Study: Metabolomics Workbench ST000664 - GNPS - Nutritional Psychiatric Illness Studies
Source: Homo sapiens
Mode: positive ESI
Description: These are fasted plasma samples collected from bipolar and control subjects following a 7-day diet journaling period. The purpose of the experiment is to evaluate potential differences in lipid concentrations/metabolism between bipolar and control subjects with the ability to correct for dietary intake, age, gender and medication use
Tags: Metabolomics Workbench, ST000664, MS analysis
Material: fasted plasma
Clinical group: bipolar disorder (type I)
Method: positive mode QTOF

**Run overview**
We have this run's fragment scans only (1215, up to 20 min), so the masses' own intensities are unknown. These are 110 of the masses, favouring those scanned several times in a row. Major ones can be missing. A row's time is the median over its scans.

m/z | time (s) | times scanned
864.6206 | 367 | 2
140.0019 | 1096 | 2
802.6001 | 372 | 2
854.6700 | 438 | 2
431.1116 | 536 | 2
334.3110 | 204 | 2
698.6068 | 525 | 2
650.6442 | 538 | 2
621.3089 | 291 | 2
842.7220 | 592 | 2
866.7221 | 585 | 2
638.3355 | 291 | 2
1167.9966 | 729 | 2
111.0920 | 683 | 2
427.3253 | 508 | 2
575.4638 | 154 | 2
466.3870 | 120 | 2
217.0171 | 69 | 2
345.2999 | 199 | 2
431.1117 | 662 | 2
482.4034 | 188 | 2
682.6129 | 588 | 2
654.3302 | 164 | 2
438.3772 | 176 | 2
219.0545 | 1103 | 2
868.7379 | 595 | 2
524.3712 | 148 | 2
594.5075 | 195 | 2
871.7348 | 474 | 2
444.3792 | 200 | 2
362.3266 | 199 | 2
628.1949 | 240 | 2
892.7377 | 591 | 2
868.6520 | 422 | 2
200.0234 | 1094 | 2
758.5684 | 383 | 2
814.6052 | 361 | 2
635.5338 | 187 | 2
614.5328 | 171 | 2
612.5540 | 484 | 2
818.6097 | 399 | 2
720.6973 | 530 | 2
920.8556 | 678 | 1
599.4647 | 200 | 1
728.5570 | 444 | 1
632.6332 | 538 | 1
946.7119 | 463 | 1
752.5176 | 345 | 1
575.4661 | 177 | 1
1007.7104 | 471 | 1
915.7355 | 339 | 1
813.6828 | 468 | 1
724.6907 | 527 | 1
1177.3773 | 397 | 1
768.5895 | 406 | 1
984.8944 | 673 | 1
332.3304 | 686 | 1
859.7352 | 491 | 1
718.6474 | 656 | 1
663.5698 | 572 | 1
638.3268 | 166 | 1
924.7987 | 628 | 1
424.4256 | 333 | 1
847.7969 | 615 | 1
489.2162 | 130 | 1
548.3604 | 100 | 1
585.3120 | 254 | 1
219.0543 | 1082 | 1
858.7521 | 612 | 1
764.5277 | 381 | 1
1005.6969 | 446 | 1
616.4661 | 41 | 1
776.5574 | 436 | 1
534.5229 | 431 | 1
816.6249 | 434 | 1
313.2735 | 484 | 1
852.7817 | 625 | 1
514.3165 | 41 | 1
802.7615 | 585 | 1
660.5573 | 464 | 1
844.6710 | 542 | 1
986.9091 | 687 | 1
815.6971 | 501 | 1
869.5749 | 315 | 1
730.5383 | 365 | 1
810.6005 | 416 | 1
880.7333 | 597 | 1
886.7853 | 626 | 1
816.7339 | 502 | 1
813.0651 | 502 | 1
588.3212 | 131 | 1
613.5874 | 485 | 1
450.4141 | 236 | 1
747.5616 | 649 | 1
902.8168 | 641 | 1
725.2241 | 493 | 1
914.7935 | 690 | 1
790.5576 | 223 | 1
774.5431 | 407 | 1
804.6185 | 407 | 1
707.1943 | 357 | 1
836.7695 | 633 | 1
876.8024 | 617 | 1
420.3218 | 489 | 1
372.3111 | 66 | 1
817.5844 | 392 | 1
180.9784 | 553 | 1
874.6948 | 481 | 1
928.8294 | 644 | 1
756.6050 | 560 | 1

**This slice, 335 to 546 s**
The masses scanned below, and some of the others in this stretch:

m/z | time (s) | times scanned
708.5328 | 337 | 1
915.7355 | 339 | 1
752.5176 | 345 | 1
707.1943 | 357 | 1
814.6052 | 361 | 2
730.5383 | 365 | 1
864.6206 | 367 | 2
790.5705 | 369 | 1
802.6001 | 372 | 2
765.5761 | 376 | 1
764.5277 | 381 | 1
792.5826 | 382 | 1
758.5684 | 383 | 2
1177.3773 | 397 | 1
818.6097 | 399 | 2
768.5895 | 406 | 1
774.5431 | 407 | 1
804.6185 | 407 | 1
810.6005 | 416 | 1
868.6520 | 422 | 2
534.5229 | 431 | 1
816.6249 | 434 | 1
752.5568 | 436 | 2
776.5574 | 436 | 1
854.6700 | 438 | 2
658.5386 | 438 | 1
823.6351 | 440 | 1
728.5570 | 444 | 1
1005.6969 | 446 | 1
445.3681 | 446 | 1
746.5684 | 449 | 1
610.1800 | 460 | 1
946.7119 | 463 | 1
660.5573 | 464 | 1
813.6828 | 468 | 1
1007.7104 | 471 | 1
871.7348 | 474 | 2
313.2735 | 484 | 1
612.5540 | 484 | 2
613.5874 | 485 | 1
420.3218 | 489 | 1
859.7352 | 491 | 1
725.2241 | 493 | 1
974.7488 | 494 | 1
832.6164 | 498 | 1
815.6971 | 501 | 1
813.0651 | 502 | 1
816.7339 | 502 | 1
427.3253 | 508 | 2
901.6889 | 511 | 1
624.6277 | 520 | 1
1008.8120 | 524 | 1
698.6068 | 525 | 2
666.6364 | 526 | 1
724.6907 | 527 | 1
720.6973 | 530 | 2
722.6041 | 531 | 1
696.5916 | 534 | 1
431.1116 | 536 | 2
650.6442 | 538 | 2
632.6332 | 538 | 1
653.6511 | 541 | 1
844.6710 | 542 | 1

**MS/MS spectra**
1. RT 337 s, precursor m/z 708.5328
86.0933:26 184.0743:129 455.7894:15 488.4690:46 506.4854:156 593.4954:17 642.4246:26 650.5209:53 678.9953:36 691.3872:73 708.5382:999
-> Ion formula probably C41H75NO6P+.
Peak formulas, by exact mass:
m/z 184.0743 C5H15NO4P+
m/z 708.5382 precursor

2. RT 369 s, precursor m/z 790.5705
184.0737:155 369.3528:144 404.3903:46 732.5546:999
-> Ion formula probably C46H81NO7P+. A better scan would help confirm this. Some main peaks are unassigned, so the spectrum may be mixed.

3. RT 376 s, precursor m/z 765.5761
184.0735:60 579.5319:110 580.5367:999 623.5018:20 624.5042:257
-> Ion formula probably C43H83NaO7P+. Another ion of the same compound would help confirm this. (p = 0.60)

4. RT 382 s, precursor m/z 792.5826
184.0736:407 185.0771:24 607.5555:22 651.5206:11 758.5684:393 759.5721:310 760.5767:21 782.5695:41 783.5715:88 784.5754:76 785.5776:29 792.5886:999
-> Likely the lipid PC O-38:6 (C46H82NO7P, [M+H]+). (p = 0.87).
Peak formulas, by exact mass:
m/z 184.0736 C5H15NO4P+
m/z 758.5684 C46H79O6P+•
m/z 792.5886 precursor

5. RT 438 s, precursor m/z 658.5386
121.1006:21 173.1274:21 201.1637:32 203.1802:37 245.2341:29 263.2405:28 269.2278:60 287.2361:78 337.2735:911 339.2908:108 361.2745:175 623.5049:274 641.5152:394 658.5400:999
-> Lipid: DG 18:2_20:4 (C41H68O5, [M+NH4]+). Double-bond positions are not determined.
Peak formulas, by exact mass:
m/z 203.1802 C15H23+
m/z 269.2278 C20H29+
m/z 287.2361 C20H31O+
m/z 337.2735 C21H37O3+
m/z 339.2908 C21H39O3+
m/z 361.2745 C23H37O3+
m/z 623.5049 C41H67O4+ loss of H2O + NH3
m/z 641.5152 C41H69O5+ loss of NH3
m/z 658.5400 precursor

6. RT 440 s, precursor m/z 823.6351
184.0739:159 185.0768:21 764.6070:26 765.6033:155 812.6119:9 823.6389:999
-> A weak lead: PC O-40:5, C48H88NO7P, [M+H]+. What was isolated is the M+1 isotope of that ion. (p = 0.54)

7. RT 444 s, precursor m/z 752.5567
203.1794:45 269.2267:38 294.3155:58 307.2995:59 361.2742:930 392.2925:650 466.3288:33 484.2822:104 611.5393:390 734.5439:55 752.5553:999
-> PE O-38:5, C43H78NO7P, [M+H]+ (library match). Sum composition; the individual chains are not resolved. Class: ether phosphatidylethanolamine.
Peak formulas, by exact mass:
m/z 203.1794 C15H23+
m/z 269.2267 C20H29+
m/z 294.3155 C20H40N+
m/z 307.2995 C21H39O+
m/z 361.2742 C23H37O3+
m/z 392.2925 C20H43NO4P+
m/z 466.3288 C23H49NO6P+
m/z 484.2822 C25H43NO6P+
m/z 752.5553 precursor

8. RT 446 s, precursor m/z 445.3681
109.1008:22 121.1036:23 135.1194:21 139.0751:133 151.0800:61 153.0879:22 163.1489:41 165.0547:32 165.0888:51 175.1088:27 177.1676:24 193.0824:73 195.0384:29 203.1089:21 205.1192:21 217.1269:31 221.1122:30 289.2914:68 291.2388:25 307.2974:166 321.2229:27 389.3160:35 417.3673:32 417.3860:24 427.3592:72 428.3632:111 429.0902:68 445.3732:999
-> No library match. No confident formula. Precursor loses H2O to 427.3592. Fragments with one fitting formula: 163.1489 C12H19+.

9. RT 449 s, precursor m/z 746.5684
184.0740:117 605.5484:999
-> The ion is C41H81NO8P+. (p = 1.00). Likely class: Glycerophospholipids.
Peak formulas, by exact mass:
m/z 184.0740 C5H15NO4P+
m/z 605.5484 C39H73O4+

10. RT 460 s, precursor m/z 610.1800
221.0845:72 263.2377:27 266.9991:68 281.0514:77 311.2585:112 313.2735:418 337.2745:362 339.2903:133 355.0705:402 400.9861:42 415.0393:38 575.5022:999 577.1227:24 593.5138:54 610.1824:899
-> Reads as siloxane background ion. (p = 0.95)

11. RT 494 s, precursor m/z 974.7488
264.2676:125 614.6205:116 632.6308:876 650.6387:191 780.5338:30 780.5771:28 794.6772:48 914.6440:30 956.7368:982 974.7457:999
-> [M+H]+ of Hex2Cer 18:1;O2/24:0, C54H103NO13; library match, given at the level the spectrum supports. Double-bond positions are not determined.
Peak formulas, by exact mass:
m/z 956.7368 C54H102NO12+ loss of H2O
m/z 974.7457 precursor

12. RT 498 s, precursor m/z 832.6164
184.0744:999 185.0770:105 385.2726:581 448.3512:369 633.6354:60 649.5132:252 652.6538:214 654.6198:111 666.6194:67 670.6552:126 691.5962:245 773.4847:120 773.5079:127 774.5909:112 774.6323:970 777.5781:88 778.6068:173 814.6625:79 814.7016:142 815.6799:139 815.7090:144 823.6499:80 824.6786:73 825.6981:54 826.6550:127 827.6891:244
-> The ion is C49H87NO7P+. (p = 0.95). Likely class: Glycerophospholipids.
Peak formulas, by exact mass:
m/z 184.0744 C5H15NO4P+
m/z 633.6354 C46H81+
m/z 649.5132 C42H67NO4+•
m/z 652.6538 C46H84O+•
m/z 654.6198 C44H80NO2+
m/z 666.6194 C45H80NO2+
m/z 670.6552 C45H84NO2+
m/z 774.5909 C47H83O6P+•
m/z 777.5781 C46H82O7P+ loss of C3H5N

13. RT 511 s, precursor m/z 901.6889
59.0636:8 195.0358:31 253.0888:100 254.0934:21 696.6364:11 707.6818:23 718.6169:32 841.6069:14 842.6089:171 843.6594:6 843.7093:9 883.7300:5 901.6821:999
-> A weak lead: PC O-44:5, C52H96NO7P, [M+Na]+. What was isolated is the M+1 isotope of that ion. (p = 0.60)

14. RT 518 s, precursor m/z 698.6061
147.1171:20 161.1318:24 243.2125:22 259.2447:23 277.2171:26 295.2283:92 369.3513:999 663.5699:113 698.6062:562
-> The ion is C45H80NO4+. (p = 1.00). Likely class: Steroids and steroid derivatives.
Peak formulas, by exact mass:
m/z 295.2283 C18H31O3+
m/z 369.3513 C27H45+
m/z 663.5699 C45H75O3+ loss of H2O + NH3
m/z 698.6062 precursor

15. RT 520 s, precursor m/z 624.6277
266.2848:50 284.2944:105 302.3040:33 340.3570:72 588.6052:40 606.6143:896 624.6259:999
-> C40H81NO3, seen as [M+H]+: Cer 40:0;O2. Belongs to ceramide.
Peak formulas, by exact mass:
m/z 266.2848 C18H36N+
m/z 284.2944 C18H38NO+
m/z 340.3570 C22H46NO+
m/z 624.6259 precursor

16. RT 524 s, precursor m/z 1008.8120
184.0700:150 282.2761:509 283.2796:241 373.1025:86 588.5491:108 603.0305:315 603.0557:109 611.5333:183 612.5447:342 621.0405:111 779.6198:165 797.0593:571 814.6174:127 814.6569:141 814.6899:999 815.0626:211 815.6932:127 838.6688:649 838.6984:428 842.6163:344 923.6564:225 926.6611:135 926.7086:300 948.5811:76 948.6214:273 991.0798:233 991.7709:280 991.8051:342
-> Ion formula probably C59H112N2O8P+. What was isolated is the M+1 isotope of that ion.

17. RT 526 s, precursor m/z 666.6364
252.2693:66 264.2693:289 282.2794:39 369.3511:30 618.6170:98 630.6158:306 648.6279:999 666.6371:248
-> Lipid Cer 42:1;O3 (C42H83NO4, [M+H]+); chains and positions are not fixed. (p = 0.99).
Peak formulas, by exact mass:
m/z 252.2693 C17H34N+
m/z 264.2693 C18H34N+
m/z 618.6170 C41H80NO2+ loss of CH4O2
m/z 648.6279 C42H82NO3+ loss of H2O
m/z 666.6371 precursor

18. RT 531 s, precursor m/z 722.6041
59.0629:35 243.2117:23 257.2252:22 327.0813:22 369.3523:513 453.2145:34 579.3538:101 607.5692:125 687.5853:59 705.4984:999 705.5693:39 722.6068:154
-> The ion is C47H80NO4+.

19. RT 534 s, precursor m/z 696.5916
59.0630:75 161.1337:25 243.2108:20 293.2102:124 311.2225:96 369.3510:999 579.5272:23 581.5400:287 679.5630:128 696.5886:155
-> The ion is C45H78NO4+. (p = 0.99). Likely class: Steroids and steroid derivatives.
Peak formulas, by exact mass:
m/z 293.2102 C18H29O3+
m/z 311.2225 C18H31O4+
m/z 369.3510 C27H45+
m/z 696.5886 precursor

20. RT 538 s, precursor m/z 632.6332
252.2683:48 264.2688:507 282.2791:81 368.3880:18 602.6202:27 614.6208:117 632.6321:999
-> The ion is C42H82NO2+. (p = 1.00). Likely class: Sphingolipids.
Peak formulas, by exact mass:
m/z 252.2683 C17H34N+
m/z 264.2688 C18H34N+
m/z 282.2791 C18H36NO+
m/z 632.6321 precursor

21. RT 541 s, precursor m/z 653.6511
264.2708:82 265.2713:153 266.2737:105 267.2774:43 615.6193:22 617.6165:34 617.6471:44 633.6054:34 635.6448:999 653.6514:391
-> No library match. Candidate ion formulas, none certain: C41H85N2O3+, score 0.31. Precursor loses H2O to 635.6448.

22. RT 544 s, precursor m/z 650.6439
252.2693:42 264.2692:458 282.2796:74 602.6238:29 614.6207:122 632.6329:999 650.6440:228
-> [M+H]+ of Cer 18:1;O2/24:0, C42H83NO3 (rule-based lipid annotation). Double-bond positions are not determined.
Peak formulas, by exact mass:
m/z 252.2693 C17H34N+
m/z 264.2692 C18H34N+
m/z 282.2796 C18H36NO+
m/z 632.6329 C42H82NO2+ loss of H2O
m/z 650.6440 precursor

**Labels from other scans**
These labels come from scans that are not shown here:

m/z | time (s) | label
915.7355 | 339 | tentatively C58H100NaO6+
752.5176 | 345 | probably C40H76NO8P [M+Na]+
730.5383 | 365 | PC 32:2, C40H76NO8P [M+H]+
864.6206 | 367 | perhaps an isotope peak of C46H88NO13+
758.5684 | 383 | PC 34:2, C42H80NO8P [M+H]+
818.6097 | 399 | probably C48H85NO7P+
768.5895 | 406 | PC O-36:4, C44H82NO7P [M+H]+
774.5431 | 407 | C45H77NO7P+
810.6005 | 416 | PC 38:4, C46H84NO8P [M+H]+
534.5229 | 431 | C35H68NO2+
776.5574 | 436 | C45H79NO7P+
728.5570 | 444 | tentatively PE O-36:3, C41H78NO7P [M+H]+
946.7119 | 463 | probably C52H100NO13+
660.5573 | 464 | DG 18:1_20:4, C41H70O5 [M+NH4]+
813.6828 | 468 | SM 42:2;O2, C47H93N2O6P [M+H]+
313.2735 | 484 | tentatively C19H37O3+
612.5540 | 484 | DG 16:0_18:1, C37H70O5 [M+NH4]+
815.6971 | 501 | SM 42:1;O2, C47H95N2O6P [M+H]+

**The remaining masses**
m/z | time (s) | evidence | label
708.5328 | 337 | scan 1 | tentatively C41H75NO6P+
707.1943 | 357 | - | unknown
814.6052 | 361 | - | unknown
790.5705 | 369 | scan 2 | tentatively C46H81NO7P+ (the spectrum may be mixed)
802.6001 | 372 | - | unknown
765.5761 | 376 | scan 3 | tentatively C43H83NaO7P+
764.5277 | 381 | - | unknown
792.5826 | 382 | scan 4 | likely PC O-38:6, C46H82NO7P [M+H]+
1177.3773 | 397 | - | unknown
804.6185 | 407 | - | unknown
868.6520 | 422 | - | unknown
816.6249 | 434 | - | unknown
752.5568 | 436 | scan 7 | putatively PE O-38:5, C43H78NO7P [M+H]+
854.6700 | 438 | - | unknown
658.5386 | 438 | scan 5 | DG 18:2_20:4, C41H68O5 [M+NH4]+
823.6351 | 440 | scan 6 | perhaps an isotope peak of C48H89NO7P+
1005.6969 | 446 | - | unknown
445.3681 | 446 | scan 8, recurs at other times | unknown (perhaps background, or a peak's tail)
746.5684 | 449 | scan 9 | C41H81NO8P+
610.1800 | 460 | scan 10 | probably a siloxane background ion
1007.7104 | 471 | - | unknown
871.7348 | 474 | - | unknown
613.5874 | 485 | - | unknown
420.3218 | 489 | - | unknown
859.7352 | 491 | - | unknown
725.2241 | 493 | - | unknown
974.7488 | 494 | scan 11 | putatively Hex2Cer 18:1;O2/24:0, C54H103NO13 [M+H]+
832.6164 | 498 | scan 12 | C49H87NO7P+
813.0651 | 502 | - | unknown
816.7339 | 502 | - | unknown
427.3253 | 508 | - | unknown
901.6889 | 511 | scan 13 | perhaps an isotope peak of C52H96NNaO7P+
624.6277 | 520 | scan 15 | putatively Cer 40:0;O2, C40H81NO3 [M+H]+
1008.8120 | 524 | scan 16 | perhaps an isotope peak of C59H112N2O8P+
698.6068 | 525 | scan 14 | C45H80NO4+
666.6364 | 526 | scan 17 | Cer 42:1;O3, C42H83NO4 [M+H]+
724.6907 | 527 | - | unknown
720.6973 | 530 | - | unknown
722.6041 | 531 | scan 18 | probably C47H80NO4+
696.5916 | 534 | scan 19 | C45H78NO4+
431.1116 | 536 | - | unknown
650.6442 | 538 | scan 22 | Cer 18:1;O2/24:0, C42H83NO3 [M+H]+
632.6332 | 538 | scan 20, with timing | probably [M+H-H2O]+ of the molecule that gives 650.6442 (Cer 18:1;O2/24:0)
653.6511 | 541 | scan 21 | unknown
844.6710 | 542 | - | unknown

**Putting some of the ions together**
- At 538 s, 2 masses probably come from one molecule, Cer 18:1;O2/24:0 (C42H83NO3): 650.6442 [M+H]+ and 632.6332 [M+H-H2O]+.